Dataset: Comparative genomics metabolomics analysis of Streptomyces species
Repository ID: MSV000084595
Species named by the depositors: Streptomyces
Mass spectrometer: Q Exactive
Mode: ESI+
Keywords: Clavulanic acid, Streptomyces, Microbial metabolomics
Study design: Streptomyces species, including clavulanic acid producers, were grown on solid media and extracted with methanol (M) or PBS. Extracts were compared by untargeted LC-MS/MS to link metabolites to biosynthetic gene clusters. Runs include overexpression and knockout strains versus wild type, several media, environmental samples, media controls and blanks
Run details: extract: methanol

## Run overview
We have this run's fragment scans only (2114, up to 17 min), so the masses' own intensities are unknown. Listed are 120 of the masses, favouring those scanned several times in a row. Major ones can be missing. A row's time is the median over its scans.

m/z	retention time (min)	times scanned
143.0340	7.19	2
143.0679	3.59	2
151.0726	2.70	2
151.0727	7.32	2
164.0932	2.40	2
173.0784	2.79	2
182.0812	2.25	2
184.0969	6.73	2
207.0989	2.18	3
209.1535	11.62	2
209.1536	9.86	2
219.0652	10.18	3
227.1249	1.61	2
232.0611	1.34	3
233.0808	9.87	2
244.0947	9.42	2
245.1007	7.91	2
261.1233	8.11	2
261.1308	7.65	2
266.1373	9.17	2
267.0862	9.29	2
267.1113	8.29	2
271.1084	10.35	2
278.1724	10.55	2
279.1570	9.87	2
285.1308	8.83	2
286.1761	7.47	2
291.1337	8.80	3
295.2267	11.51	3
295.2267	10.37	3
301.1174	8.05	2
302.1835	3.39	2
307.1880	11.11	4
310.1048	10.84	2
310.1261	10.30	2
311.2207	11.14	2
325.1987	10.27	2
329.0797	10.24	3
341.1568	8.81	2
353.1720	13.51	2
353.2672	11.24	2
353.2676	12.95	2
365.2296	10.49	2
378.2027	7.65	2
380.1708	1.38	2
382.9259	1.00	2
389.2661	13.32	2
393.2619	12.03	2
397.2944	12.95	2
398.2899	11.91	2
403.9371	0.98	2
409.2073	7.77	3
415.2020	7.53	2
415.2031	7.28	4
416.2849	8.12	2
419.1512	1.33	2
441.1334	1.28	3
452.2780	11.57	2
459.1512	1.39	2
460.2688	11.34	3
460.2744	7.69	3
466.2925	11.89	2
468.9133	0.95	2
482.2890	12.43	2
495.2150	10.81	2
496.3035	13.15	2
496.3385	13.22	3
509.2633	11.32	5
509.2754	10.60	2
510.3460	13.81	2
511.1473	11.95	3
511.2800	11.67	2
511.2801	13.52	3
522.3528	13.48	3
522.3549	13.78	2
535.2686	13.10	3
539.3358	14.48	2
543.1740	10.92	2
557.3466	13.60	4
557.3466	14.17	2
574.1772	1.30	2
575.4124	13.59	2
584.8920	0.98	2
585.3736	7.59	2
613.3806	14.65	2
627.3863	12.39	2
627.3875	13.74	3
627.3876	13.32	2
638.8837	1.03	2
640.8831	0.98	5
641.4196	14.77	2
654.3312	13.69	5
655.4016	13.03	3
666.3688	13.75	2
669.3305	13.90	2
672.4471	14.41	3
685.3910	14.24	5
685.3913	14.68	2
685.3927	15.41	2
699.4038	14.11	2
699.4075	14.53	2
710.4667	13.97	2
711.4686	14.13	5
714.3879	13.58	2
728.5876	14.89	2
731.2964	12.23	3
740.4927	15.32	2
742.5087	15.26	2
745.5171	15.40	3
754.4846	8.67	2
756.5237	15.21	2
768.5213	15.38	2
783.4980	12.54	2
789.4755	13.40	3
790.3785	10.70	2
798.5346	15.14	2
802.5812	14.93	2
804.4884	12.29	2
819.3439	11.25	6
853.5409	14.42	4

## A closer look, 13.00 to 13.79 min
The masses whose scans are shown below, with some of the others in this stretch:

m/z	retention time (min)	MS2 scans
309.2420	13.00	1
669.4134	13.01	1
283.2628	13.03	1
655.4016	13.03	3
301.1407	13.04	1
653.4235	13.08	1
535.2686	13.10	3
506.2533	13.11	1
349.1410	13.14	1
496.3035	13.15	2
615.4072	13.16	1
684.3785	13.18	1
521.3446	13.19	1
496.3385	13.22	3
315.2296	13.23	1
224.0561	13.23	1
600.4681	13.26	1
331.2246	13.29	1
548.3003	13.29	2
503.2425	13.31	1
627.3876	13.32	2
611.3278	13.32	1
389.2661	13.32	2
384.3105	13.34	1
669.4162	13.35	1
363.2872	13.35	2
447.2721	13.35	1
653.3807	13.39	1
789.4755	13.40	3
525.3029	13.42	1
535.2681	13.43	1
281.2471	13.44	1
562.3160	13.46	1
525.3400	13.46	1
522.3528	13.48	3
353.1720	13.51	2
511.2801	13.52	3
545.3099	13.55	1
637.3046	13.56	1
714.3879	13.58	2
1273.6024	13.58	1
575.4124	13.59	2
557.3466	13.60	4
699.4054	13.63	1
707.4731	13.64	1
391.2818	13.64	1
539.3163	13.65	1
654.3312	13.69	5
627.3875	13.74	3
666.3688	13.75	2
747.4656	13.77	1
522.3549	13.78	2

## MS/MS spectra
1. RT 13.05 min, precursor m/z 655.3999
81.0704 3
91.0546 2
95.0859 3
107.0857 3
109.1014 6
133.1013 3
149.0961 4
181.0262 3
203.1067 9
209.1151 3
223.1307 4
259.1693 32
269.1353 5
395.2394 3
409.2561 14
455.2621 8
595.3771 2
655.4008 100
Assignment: Small ions: 149.0961 C10H13O+, 133.1013 C10H13+, 109.1014 C8H13+, 107.0857 C8H11+, 95.0859 C7H11+, 91.0546 C7H7+, 81.0704 C6H9+. No confident formula. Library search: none.

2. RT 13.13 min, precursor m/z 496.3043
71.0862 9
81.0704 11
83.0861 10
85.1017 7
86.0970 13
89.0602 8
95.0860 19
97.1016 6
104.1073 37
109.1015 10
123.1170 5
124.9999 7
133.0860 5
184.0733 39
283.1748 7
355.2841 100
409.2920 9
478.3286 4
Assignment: Composition C23H47NO8P+; not identified further. Likely class: Glycerophospholipids.
Peaks: 355.2841: C21H39O4+ (loss of C2H8NO4P); 184.0733: C5H15NO4P+; 133.0860: C6H13O3+; 124.9999: C2H6O4P+; 123.1170: C9H15+; 109.1015: C8H13+; 104.1073: C5H14NO+; 97.1016: C7H13+; 95.0860: C7H11+; 89.0602: C4H9O2+; 86.0970: C5H12N+; 85.1017: C6H13+; 83.0861: C6H11+; 81.0704: C6H9+; 71.0862: C5H11+

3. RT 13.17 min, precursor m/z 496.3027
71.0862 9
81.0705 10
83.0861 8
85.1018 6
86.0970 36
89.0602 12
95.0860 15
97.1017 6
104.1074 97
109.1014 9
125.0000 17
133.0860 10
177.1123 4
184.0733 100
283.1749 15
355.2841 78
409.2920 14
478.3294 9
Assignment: Composition C23H47NO8P+; not identified further. Likely class: Glycerophospholipids.
Peaks: 355.2841: C21H39O4+ (loss of C2H8NO4P); 184.0733: C5H15NO4P+; 177.1123: C8H17O4+; 133.0860: C6H13O3+; 125.0000: C2H6O4P+; 109.1014: C8H13+; 104.1074: C5H14NO+; 97.1017: C7H13+; 95.0860: C7H11+; 89.0602: C4H9O2+; 86.0970: C5H12N+; 85.1018: C6H13+; 83.0861: C6H11+; 81.0705: C6H9+; 71.0862: C5H11+

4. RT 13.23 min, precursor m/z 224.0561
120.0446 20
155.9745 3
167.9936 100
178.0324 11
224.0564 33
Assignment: Best ion formula, uncertain: C11H14NS2+. This spectrum alone may not be enough to confirm it.
Structure candidates for C11H13NS2 [M+H]+, most likely first: 0.17 Butylcaptax, CCCCSc1nc2ccccc2s1; 0.05 2-tert-butylsulfanyl-1,3-benzothiazole, CC(C)(C)Sc1nc2ccccc2s1; 0.03 2-(2-methylpropylsulfanyl)-1,3-benzothiazole, CC(C)CSc1nc2ccccc2s1; 0.75 none of these
Peaks: 224.0564: C11H14NS2+ precursor; 167.9936: C7H6NS2+ (loss of C4H8)

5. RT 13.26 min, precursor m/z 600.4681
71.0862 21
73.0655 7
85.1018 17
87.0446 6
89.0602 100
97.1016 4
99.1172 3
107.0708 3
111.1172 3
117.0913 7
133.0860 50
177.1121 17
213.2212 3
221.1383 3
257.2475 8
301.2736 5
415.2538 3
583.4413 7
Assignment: Neutral formula C30H62O10 ([M+NH4]+); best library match Polidocanol, SMILES CCCCCCCCCCCCOCCOCCOCCOCCOCCOCCOCCOCCOCCO. Chain, branch and double-bond positions are not determined. Compound class: Organic oxygen compounds > Organooxygen compounds.
Peaks: 583.4413: C30H63O10+ (loss of NH3); 415.2538: C18H39O10+ (loss of C12H27N); 301.2736: C18H37O3+; 257.2475: C16H33O2+; 221.1383: C10H21O5+; 213.2212: C14H29O+; 177.1121: C8H17O4+; 133.0860: C6H13O3+; 117.0913: C6H13O2+; 111.1172: C8H15+; 107.0708: C4H11O3+; 99.1172: C7H15+; 97.1016: C7H13+; 89.0602: C4H9O2+; 87.0446: C4H7O2+; 85.1018: C6H13+; 73.0655: C4H9O+; 71.0862: C5H11+

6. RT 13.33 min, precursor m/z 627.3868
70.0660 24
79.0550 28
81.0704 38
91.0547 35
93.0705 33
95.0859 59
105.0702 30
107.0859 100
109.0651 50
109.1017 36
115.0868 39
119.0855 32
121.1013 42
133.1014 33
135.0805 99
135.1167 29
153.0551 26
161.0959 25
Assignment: Small ions: 153.0551 C8H9O3+, 135.1167 C10H15+, 135.0805 C9H11O+, 133.1014 C10H13+, 121.1013 C9H13+, 119.0855 C9H11+, 115.0868 C5H11N2O+, 109.1017 C8H13+, 109.0651 C7H9O+, 107.0859 C8H11+, 105.0702 C8H9+, 95.0859 C7H11+, 93.0705 C7H9+, 91.0547 C7H7+, 81.0704 C6H9+. Often a marker: 91.0547 (benzyl or tropylium); isomers are possible. No confident formula. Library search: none.

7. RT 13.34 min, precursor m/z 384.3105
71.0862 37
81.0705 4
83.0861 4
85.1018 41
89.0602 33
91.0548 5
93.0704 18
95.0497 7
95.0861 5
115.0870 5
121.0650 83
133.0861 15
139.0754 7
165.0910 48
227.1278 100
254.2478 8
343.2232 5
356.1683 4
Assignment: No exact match. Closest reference: MG 18:3 ([M+NH4]+ 370.2952), shifted by +14.0157 (+CH2). 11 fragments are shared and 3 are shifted. Formula C22H38O4, [M+NH4]+. Reads as one more CH2 (methylated form or homolog). The scaffold is a hypothesis.
Peaks: 227.1278: C12H19O4+ (loss of C10H23N); 165.0910: C10H13O2+; 139.0754: C8H11O2+; 121.0650: C8H9O+; 95.0497: C6H7O+; 93.0704: C7H9+; 85.1018: C6H13+; 71.0862: C5H11+

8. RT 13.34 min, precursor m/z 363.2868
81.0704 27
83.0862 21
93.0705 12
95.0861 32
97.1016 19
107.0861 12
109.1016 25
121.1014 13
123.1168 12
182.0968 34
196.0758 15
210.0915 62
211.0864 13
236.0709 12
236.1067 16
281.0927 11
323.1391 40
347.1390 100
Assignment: Small ions: 123.1168 C9H15+, 121.1014 C9H13+, 109.1016 C8H13+, 107.0861 C8H11+, 97.1016 C7H13+, 95.0861 C7H11+, 93.0705 C7H9+, 83.0862 C6H11+, 81.0704 C6H9+. No confident formula. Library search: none.

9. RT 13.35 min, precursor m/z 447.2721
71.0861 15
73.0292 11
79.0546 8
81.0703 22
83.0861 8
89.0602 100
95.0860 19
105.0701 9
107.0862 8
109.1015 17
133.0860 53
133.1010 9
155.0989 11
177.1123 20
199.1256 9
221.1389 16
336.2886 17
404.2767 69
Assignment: Best ion formula, uncertain: C26H39O6+. This scan alone may not settle the call.
Peaks: 133.1010: C10H13+; 109.1015: C8H13+; 107.0862: C8H11+; 105.0701: C8H9+; 95.0860: C7H11+; 83.0861: C6H11+; 81.0703: C6H9+; 79.0546: C6H7+; 73.0292: C3H5O2+; 71.0861: C5H11+

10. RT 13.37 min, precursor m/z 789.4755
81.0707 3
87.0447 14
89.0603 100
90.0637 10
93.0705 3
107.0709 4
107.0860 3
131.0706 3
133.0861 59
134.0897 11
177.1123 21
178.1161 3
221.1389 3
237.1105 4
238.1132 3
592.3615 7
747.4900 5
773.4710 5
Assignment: Best ion formula, uncertain: C42H70NaO12+. This ion alone may not settle the call.
Peaks: 87.0447: C4H7O2+

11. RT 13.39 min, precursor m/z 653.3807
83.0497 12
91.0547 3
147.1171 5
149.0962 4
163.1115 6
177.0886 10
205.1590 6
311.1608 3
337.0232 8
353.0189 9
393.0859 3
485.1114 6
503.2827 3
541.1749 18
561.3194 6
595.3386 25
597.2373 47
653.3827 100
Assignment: Small ions: 149.0962 C10H13O+, 147.1171 C11H15+, 91.0547 C7H7+, 83.0497 C5H7O+. No confident formula. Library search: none.

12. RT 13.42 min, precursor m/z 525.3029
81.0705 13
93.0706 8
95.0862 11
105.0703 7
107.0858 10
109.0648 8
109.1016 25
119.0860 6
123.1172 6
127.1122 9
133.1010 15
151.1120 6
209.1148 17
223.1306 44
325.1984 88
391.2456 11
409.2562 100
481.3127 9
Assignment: Small ions: 151.1120 C10H15O+, 133.1010 C10H13+, 127.1122 C8H15O+, 123.1172 C9H15+, 119.0860 C9H11+, 109.1016 C8H13+, 109.0648 C7H9O+, 107.0858 C8H11+, 105.0703 C8H9+, 95.0862 C7H11+, 93.0706 C7H9+, 81.0705 C6H9+. Formula candidates: C26H46NaO9+, score 0.09. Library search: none.

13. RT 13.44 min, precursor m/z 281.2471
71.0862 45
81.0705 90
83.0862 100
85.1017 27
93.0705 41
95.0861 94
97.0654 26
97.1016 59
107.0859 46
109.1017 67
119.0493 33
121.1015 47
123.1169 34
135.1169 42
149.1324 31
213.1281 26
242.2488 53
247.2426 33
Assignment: Composition C18H33O2+; not identified further.
Peaks: 149.1324: C11H17+ (loss of C7H16O2); 135.1169: C10H15+ (loss of C8H18O2); 123.1169: C9H15+ (loss of C9H18O2); 121.1015: C9H13+ (loss of C9H20O2); 109.1017: C8H13+ (loss of C10H20O2); 107.0859: C8H11+ (loss of C10H22O2); 97.1016: C7H13+ (loss of C11H20O2); 97.0654: C6H9O+ (loss of C12H24O); 95.0861: C7H11+ (loss of C11H22O2); 93.0705: C7H9+ (loss of C11H24O2); 85.1017: C6H13+ (loss of C12H20O2); 83.0862: C6H11+ (loss of C12H22O2); 81.0705: C6H9+; 71.0862: C5H11+

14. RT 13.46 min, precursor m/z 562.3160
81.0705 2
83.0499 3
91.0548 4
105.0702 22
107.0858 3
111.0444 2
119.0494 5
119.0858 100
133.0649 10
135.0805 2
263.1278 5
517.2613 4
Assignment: Formula candidates: C34H44NO6+, score 0.78. Under C34H44NO6+: fragments: 263.1278 C15H19O4+, 133.0649 C9H9O+, 119.0858 C9H11+, 119.0494 C8H7O+, 105.0702 C8H9+. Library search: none.

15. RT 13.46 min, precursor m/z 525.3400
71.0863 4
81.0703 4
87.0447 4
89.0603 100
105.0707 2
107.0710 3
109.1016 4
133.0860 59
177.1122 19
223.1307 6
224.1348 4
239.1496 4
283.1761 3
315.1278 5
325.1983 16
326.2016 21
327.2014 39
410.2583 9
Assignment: Small ions: 133.0860 C6H13O3+, 89.0603 C4H9O2+. Often a marker: 133.0860 (polyethylene glycol unit), 89.0603 (polyethylene glycol unit); isomers are possible. Formula candidates: C27H50NaO8+, score 0.21. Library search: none.

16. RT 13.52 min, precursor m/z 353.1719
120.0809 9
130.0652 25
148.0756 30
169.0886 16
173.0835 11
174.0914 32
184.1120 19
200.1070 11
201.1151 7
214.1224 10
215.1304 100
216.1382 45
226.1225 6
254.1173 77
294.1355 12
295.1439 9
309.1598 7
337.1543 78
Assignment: Reads as calcium adduct ion (CaC13H31NO7+).

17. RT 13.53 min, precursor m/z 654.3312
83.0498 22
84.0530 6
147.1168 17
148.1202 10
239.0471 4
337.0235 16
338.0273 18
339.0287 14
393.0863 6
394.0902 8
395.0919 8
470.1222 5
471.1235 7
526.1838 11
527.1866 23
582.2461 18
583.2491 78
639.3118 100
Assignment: Best ion formula, uncertain: C33H54NO8P2+. This scan alone may not settle the call.
Peaks: 639.3118: C32H51NO8P2+•; 583.2491: C28H43NO8P2+•; 393.0863: C15H23O8P2+; 338.0273: C18H12O3P2+•; 337.0235: C11H15O8P2+; 147.1168: C11H15+; 83.0498: C5H7O+

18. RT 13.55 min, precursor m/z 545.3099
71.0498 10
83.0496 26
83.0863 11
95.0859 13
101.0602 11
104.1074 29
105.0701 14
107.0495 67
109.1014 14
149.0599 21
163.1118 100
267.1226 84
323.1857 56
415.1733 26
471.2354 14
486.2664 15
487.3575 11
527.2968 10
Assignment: [M+H]+ of C31H44O8; best candidate, uncertain: CC(C)(C)c1cc(CCC(=O)OCC(CO)(CO)COC(=O)CCc2ccc(O)c(C(C)(C)C)c2)ccc1O. Likely class: Benzene and substituted derivatives.
Structure candidates for C31H44O8 [M+H]+, most likely first: 0.70 CC(C)(C)c1cc(CCC(=O)OCC(CO)(CO)COC(=O)CCc2ccc(O)c(C(C)(C)C)c2)ccc1O; 0.30 none of these
Peaks: 323.1857: C18H27O5+; 267.1226: C14H19O5+; 163.1118: C11H15O+; 149.0599: C9H9O2+; 109.1014: C8H13+; 107.0495: C7H7O+; 105.0701: C8H9+; 101.0602: C5H9O2+; 95.0859: C7H11+; 83.0863: C6H11+; 83.0496: C5H7O+; 71.0498: C4H7O+

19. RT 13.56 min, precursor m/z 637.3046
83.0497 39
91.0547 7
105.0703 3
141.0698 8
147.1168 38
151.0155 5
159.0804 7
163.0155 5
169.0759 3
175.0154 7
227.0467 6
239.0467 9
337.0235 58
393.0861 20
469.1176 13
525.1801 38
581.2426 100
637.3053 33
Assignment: Best ion formula, uncertain: C33H51O8P2+.
Structure candidates for C33H50O8P2 [M+H]+, most likely first: 0.49 CC(C)(C)c1ccc(OP2(=O)OCC3(CO2)COP(=O)(Oc2ccc(C(C)(C)C)cc2C(C)(C)C)OC3)c(C(C)(C)C)c1; 0.51 none of these
Peaks: 637.3053: C33H51O8P2+ precursor; 581.2426: C29H43O8P2+ (loss of C4H8); 525.1801: C25H35O8P2+ (loss of C8H16); 469.1176: C21H27O8P2+ (loss of C12H24); 393.0861: C15H23O8P2+; 337.0235: C11H15O8P2+; 239.0467: C11H12O4P+; 227.0467: C10H12O4P+; 175.0154: C6H8O4P+; 163.0155: C5H8O4P+; 159.0804: C11H11O+; 151.0155: C4H8O4P+; 147.1168: C11H15+; 141.0698: C11H9+; 91.0547: C7H7+; 83.0497: C5H7O+

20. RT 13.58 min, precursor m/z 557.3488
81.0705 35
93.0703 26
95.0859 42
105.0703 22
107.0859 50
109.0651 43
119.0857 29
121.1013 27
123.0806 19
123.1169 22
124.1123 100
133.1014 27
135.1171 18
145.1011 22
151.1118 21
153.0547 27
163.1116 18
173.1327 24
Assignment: Composition C33H49O7+; not identified further.
Peaks: 173.1327: C13H17+; 163.1116: C11H15O+; 153.0547: C8H9O3+; 151.1118: C10H15O+; 145.1011: C11H13+; 135.1171: C10H15+; 133.1014: C10H13+; 123.1169: C9H15+; 123.0806: C8H11O+; 121.1013: C9H13+; 119.0857: C9H11+; 109.0651: C7H9O+; 107.0859: C8H11+; 105.0703: C8H9+; 95.0859: C7H11+; 93.0703: C7H9+; 81.0705: C6H9+

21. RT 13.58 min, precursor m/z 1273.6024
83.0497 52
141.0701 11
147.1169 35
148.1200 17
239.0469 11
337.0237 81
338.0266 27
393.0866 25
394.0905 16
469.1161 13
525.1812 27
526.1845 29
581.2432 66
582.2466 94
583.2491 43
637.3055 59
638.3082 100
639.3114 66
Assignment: The ion at 637.3055 would be the monomer if this is a proton-bound dimer. Small ions: 147.1169 C11H15+, 141.0701 C11H9+, 83.0497 C5H7O+. No confident formula. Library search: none.

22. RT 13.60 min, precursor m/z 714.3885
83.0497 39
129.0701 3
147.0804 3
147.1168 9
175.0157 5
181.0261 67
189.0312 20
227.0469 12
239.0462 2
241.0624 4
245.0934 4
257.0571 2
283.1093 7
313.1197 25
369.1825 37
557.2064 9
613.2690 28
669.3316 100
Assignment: Losses from the precursor: C2H7N to 669.3316. Small ions: 147.1168 C11H15+, 83.0497 C5H7O+. No confident formula. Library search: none.

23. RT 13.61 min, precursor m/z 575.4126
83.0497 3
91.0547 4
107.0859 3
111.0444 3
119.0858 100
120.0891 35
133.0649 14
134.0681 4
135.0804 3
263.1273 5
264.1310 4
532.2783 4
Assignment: Best ion formula, uncertain: C29H60NaO9+. This ion alone may not settle the call.
Peaks: 133.0649: C9H9O+; 119.0858: C9H11+

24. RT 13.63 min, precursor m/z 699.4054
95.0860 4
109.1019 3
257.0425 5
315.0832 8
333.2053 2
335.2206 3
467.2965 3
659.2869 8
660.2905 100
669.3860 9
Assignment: Best ion formula, uncertain: C38H60NaO10+. This scan alone may not settle the call. Some main peaks are unassigned, so the spectrum may be mixed.

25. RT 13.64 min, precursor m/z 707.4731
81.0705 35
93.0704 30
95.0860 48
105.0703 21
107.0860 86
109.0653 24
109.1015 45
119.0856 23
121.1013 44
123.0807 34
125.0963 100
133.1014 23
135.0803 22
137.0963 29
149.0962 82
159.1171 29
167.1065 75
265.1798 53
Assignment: Composition C40H67O10+; not identified further.
Peaks: 265.1798: C16H25O3+; 167.1065: C10H15O2+; 159.1171: C12H15+; 149.0962: C10H13O+; 137.0963: C9H13O+; 135.0803: C9H11O+; 133.1014: C10H13+; 125.0963: C8H13O+; 123.0807: C8H11O+; 121.1013: C9H13+; 119.0856: C9H11+; 109.1015: C8H13+; 109.0653: C7H9O+; 107.0860: C8H11+; 105.0703: C8H9+; 95.0860: C7H11+; 93.0704: C7H9+; 81.0705: C6H9+

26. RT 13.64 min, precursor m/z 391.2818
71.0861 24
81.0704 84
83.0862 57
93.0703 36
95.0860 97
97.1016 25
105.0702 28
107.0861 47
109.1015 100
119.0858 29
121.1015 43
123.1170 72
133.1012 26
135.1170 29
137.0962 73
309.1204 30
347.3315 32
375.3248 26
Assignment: Small ions: 137.0962 C9H13O+, 135.1170 C10H15+, 133.1012 C10H13+, 123.1170 C9H15+, 121.1015 C9H13+, 119.0858 C9H11+, 109.1015 C8H13+, 107.0861 C8H11+, 105.0702 C8H9+, 97.1016 C7H13+, 95.0860 C7H11+, 93.0703 C7H9+, 83.0862 C6H11+, 81.0704 C6H9+, 71.0861 C5H11+. Formula candidates: C22H40NaO4+, score 0.11. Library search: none.

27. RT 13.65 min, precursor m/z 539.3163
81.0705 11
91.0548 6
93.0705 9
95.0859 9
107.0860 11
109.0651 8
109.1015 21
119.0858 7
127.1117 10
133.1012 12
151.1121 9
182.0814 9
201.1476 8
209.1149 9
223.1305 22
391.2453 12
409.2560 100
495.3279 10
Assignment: Losses from the precursor: CO2 to 495.3279. Small ions: 151.1121 C10H15O+, 133.1012 C10H13+, 127.1117 C8H15O+, 119.0858 C9H11+, 109.1015 C8H13+, 109.0651 C7H9O+, 107.0860 C8H11+, 95.0859 C7H11+, 93.0705 C7H9+, 91.0548 C7H7+, 81.0705 C6H9+. No confident formula. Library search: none.

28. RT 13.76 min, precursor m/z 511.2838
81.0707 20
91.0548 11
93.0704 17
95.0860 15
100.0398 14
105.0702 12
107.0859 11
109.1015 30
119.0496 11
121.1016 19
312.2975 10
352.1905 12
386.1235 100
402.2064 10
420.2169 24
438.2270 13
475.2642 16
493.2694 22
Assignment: Losses from the precursor: 2 H2O to 475.2642. Small ions: 121.1016 C9H13+, 109.1015 C8H13+, 107.0859 C8H11+, 105.0702 C8H9+, 100.0398 C4H6NO2+, 95.0860 C7H11+, 93.0704 C7H9+, 91.0548 C7H7+. No confident formula. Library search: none.

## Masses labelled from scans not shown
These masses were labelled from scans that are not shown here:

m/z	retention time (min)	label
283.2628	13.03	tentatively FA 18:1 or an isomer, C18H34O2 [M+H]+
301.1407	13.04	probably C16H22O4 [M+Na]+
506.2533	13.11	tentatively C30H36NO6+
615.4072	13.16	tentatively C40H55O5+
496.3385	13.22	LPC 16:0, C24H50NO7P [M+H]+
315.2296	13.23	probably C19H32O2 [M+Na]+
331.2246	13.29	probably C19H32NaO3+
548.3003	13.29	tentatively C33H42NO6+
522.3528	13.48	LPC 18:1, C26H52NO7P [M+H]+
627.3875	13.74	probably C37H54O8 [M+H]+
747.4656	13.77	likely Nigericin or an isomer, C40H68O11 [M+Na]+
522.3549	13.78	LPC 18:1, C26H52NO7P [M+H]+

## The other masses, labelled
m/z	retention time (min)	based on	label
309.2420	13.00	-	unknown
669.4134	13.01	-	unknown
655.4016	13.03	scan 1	unknown
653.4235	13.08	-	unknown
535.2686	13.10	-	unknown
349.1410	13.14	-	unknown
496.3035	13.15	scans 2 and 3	C23H47NO8P+
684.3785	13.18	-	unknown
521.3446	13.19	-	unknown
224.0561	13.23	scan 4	tentatively C11H14NS2+
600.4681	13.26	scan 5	putatively Polidocanol or an isomer, C30H62O10 [M+NH4]+, usually a lab contaminant
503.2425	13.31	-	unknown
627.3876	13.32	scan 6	unknown
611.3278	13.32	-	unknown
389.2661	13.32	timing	probably [M+Na]+ of the molecule that gives 384.3105 (C22H38O4)
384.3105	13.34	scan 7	probably C22H38O4 [M+NH4]+
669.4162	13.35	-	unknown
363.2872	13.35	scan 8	unknown
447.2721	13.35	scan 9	tentatively C26H39O6+
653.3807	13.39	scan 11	unknown
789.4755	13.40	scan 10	tentatively C42H70NaO12+
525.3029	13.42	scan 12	unknown
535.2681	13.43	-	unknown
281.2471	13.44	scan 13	C18H33O2+
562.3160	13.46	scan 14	unknown
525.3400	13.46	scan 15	unknown
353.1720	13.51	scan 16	probably a calcium adduct ion
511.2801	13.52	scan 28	unknown
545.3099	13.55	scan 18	tentatively CC(C)(C)c1cc(CCC(=O)OCC(CO)(CO)COC(=O)CCc2ccc(O)c(C(C)(C)C)c2)ccc1O, C31H44O8 [M+H]+, usually a lab contaminant
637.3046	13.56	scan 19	tentatively C33H51O8P2+
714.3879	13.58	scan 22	unknown
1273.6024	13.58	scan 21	unknown
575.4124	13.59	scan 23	tentatively C29H60NaO9+
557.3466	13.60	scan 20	C33H49O7+
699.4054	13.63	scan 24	tentatively C38H60NaO10+ (the spectrum may be mixed)
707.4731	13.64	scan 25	C40H67O10+
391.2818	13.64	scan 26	unknown
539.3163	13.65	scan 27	unknown
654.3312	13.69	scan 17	tentatively C33H54NO8P2+
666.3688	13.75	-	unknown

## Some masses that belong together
- At 13.34 min, 2 masses probably come from one molecule, C22H38O4: 384.3105 [M+NH4]+ and 389.2661 [M+Na]+.